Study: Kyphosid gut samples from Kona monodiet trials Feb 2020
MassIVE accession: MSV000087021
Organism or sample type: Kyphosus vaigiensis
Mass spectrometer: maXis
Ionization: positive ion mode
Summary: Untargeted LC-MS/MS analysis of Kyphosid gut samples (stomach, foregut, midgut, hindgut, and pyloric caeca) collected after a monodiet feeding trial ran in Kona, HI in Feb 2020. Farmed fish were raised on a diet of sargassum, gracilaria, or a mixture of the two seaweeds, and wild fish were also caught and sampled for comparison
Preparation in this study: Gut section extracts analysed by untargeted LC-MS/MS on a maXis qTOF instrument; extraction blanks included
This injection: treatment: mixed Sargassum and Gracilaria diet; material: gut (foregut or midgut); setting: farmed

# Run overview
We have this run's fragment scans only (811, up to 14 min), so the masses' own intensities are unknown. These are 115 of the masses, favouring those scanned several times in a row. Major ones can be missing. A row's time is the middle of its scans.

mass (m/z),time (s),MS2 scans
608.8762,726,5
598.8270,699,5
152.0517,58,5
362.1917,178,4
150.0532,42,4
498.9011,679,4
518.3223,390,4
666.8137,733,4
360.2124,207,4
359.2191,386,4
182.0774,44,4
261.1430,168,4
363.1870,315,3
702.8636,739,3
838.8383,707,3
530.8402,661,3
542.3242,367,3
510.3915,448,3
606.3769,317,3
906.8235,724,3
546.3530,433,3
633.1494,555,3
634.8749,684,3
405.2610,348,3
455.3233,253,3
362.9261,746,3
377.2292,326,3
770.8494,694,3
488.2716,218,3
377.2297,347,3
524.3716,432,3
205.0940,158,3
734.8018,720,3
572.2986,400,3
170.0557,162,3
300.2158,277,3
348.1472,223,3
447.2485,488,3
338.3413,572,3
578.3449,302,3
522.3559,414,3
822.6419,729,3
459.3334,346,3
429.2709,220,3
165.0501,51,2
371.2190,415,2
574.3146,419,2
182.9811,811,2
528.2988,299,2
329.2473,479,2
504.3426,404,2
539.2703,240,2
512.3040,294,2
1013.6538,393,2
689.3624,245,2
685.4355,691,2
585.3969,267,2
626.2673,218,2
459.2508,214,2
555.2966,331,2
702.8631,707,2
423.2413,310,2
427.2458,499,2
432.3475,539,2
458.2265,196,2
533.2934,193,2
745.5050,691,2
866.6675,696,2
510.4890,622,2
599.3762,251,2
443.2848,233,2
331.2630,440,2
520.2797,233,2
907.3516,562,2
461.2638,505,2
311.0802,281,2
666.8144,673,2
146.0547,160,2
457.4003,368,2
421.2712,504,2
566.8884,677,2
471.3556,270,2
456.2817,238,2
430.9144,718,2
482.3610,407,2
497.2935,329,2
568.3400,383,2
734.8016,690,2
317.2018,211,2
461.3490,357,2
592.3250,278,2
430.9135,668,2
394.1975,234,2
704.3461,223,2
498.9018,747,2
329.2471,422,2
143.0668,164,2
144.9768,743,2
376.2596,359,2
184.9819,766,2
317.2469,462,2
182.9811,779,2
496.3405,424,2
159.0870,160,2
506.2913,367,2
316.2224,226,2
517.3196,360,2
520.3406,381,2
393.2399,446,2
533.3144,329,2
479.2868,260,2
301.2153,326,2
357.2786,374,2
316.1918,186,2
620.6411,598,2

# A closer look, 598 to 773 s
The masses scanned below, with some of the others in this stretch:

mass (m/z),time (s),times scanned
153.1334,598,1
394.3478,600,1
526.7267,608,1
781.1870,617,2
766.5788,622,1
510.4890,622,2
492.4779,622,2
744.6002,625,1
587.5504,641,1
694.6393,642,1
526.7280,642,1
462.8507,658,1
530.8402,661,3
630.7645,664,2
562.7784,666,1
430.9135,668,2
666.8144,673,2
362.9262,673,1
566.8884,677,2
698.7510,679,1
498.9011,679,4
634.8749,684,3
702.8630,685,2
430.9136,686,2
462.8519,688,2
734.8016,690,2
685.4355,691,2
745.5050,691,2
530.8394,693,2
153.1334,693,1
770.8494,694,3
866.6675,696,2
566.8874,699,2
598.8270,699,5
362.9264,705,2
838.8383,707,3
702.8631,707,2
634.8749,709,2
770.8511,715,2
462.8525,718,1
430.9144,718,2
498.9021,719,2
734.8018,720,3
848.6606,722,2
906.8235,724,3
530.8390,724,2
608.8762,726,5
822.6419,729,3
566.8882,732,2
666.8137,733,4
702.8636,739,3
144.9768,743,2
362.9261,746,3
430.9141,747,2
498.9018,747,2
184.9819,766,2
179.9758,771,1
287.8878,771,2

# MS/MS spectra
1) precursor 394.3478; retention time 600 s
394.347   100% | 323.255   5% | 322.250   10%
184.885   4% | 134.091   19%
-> Best ion formula, uncertain: C28H44N+.

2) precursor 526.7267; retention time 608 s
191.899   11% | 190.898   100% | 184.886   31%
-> Reads as inorganic or metal-containing ion. Confidence 0.80.

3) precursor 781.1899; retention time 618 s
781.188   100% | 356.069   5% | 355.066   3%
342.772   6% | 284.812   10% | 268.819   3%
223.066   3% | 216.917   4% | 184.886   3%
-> Reads as siloxane background ion. This scan alone may not settle the call. Confidence 0.93.

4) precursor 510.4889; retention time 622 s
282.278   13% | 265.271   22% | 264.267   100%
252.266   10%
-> Lipid: Cer 18:1;O2/14:0 (C32H63NO3, [M+H]+).
Peak assignments:
264.267 C18H34N+
282.278 C18H36NO+

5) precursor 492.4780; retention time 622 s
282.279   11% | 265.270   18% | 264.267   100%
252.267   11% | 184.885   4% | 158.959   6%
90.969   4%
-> Fragments are those of a ceramide. Mass fits Cer 18:1;O2/14:0, C32H63NO3, as [M+H-H2O]+.
Peak assignments:
264.267 C18H34N+
282.279 C18H36NO+

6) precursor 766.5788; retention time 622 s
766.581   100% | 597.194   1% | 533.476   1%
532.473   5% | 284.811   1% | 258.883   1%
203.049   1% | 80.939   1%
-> Tentatively the lipid HexCer 36:1;O3 (C42H81NO9, [M+Na]+). Another ion of the same compound would help confirm this. Confidence 0.50.

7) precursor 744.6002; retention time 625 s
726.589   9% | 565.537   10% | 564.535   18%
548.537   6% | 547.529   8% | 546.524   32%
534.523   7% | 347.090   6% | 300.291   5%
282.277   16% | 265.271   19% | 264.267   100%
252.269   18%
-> Composition C42H82NO9+; not identified further.

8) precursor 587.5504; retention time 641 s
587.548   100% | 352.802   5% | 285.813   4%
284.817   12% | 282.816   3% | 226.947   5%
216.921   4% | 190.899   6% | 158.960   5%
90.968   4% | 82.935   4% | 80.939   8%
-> Reads as inorganic or metal-containing ion. Confidence 0.65.

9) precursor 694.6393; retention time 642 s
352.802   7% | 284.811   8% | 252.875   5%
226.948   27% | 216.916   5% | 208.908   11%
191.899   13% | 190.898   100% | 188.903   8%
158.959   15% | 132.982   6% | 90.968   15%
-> Reads as inorganic or metal-containing ion. Confidence 0.80.

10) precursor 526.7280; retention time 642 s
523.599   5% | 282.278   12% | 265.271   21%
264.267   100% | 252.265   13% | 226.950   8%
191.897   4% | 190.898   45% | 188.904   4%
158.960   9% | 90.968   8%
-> Reads as inorganic or metal-containing ion. This scan alone may not settle the call. Confidence 0.78.

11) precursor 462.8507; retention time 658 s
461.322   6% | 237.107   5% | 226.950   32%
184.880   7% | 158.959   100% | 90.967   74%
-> Reads as inorganic or metal-containing ion. Confidence 0.65.

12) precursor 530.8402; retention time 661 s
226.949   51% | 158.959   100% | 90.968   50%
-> Reads as inorganic or metal-containing ion. Confidence 0.65.

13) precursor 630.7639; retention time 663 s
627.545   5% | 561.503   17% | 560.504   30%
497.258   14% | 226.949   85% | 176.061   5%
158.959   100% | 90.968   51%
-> Reads as inorganic or metal-containing ion. Confidence 0.80.

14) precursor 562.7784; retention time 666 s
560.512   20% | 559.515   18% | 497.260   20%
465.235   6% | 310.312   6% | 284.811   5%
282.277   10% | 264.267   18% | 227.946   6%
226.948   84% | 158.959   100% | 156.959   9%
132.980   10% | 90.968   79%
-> Reads as inorganic or metal-containing ion. Confidence 0.80.

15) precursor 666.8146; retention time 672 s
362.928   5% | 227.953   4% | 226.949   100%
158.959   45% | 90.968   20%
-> Reads as inorganic or metal-containing ion. Confidence 0.80.

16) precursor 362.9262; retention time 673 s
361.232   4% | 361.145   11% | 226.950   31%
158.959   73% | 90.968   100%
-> Reads as salt cluster ion. Confidence 0.65.

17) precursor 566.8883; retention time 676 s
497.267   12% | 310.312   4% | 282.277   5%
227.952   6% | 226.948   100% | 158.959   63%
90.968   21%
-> Reads as salt cluster ion. Confidence 0.86.

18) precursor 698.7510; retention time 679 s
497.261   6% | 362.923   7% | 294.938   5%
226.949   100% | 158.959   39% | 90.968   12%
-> Reads as inorganic or metal-containing ion. Confidence 0.80.

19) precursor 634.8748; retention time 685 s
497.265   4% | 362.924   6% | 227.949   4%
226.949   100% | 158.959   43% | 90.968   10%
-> Reads as salt cluster ion. Confidence 0.80.

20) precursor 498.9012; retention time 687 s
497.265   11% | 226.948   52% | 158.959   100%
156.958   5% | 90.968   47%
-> Reads as salt cluster ion. Confidence 0.80.

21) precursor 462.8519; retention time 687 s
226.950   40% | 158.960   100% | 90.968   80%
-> Probably not a sample metabolite as such: salt cluster ion, C4H8O10Cl2Na6K+. This scan alone may not settle the call. Confidence 0.85.

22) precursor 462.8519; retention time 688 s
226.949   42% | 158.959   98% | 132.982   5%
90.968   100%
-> Reads as inorganic or metal-containing ion. Confidence 0.65.

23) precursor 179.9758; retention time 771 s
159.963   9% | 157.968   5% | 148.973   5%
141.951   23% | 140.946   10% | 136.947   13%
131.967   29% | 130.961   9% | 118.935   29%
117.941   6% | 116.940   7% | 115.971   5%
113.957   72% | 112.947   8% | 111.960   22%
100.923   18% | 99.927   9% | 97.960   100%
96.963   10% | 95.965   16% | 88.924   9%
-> Reads as inorganic or metal-containing ion. Confidence 0.65.

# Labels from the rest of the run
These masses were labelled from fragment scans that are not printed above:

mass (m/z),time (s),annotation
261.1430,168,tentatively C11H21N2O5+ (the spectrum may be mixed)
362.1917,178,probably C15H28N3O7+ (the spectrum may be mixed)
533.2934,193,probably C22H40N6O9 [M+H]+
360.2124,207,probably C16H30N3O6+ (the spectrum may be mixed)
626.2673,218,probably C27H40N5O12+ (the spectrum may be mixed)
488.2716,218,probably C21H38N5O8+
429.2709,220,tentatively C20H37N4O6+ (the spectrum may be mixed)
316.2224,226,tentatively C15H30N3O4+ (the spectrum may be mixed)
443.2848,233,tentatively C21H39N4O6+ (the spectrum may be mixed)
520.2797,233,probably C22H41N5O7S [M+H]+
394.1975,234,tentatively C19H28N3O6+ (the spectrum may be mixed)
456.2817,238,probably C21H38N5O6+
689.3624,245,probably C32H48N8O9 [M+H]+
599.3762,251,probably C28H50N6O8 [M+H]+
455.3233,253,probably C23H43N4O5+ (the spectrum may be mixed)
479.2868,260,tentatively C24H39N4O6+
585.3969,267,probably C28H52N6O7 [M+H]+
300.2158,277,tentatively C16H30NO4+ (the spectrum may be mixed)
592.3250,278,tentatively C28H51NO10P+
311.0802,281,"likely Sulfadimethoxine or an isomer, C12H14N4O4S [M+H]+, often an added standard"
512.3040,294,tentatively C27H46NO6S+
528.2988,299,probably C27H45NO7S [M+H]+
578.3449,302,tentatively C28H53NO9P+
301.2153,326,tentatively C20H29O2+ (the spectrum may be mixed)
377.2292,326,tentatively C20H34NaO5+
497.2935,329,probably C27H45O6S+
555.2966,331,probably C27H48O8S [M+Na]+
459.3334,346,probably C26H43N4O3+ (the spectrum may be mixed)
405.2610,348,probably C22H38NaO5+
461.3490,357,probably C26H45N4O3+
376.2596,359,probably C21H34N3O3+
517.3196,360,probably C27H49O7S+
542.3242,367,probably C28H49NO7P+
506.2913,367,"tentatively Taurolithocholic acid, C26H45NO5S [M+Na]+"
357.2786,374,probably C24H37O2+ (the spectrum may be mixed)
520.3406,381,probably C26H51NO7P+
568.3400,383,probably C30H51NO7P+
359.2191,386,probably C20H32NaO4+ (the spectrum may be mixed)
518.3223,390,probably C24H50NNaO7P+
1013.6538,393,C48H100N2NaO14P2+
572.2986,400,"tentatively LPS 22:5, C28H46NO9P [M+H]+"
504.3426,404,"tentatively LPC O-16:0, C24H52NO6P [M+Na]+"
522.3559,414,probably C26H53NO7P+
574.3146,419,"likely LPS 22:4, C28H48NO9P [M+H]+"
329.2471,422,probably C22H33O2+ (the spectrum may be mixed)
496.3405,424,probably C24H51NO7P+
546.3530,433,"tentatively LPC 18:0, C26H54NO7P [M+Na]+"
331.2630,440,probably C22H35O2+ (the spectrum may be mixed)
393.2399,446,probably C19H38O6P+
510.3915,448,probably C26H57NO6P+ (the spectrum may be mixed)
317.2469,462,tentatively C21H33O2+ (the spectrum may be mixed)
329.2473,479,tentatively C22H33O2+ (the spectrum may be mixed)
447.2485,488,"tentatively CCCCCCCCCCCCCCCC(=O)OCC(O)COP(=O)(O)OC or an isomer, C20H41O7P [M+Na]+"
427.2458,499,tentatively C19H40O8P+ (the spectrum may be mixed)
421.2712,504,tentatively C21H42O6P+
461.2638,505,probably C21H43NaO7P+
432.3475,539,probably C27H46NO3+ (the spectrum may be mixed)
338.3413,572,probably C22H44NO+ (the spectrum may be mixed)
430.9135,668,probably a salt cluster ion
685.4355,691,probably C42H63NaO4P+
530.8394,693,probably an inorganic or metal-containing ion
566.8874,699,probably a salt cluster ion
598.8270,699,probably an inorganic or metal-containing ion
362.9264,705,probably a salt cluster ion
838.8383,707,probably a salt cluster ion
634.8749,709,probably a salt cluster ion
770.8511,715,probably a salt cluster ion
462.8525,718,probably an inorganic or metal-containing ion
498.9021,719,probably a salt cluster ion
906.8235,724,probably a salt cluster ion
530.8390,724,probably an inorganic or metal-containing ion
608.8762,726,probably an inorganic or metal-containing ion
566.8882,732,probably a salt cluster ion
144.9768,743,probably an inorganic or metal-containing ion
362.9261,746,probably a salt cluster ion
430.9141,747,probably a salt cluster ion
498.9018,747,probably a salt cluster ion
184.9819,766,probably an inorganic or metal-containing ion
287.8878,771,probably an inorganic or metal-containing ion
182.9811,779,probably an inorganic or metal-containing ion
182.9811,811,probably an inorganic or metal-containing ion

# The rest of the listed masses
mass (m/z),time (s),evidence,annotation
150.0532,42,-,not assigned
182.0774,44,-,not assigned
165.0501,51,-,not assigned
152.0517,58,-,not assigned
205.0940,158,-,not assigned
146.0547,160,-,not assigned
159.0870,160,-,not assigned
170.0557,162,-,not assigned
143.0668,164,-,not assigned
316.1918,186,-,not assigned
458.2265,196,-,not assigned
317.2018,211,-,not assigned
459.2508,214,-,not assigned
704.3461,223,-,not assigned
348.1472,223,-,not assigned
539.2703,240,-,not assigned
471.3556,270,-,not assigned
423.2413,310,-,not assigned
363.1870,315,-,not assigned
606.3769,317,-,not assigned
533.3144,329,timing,probably [M+H]+ of the molecule that gives 555.2966 (C27H48O8S)
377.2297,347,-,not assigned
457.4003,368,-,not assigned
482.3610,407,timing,probably [M+H]+ of the molecule that gives 504.3426 (tentatively LPC O-16:0)
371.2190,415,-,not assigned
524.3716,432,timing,probably [M+H]+ of the molecule that gives 546.3530 (tentatively LPC 18:0)
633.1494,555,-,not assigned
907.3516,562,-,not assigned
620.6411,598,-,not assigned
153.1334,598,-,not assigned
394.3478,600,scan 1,tentatively C28H44N+
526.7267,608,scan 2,probably an inorganic or metal-containing ion
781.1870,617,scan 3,probably a siloxane background ion
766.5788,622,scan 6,"tentatively HexCer 36:1;O3, C42H81NO9 [M+Na]+"
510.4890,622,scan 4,"Cer 18:1;O2/14:0, C32H63NO3 [M+H]+"
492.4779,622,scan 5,"Cer 18:1;O2/14:0, C32H63NO3 [M+H-H2O]+"
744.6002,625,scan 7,probably C42H82NO9+
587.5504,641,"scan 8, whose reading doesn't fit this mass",not assigned
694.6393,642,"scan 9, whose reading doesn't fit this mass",not assigned
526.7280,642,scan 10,probably an inorganic or metal-containing ion
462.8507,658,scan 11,probably an inorganic or metal-containing ion
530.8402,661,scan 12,probably an inorganic or metal-containing ion
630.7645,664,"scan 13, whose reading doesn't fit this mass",not assigned
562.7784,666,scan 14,probably an inorganic or metal-containing ion
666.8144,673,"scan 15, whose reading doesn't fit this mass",not assigned
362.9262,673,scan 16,probably a salt cluster ion
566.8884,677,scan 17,probably a salt cluster ion
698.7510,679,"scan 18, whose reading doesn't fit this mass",not assigned
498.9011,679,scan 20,probably a salt cluster ion
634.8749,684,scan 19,probably a salt cluster ion
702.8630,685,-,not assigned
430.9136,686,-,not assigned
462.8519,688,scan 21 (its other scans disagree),probably a salt cluster ion
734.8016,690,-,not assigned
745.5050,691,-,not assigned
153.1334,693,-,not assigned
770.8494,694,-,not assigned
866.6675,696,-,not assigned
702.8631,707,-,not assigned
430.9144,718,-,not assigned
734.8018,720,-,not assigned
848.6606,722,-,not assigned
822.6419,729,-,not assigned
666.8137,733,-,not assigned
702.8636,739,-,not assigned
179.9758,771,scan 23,probably an inorganic or metal-containing ion

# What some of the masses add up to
- At 331 s, 2 masses probably come from one molecule, C27H48O8S: 555.2966 [M+Na]+ and 533.3144 [M+H]+.
- At 404 s, 2 masses probably come from one molecule, tentatively LPC O-16:0 (C24H52NO6P): 504.3426 [M+Na]+ and 482.3610 [M+H]+.
- At 433 s, 2 masses probably come from one molecule, tentatively LPC 18:0 (C26H54NO7P): 546.3530 [M+Na]+ and 524.3716 [M+H]+.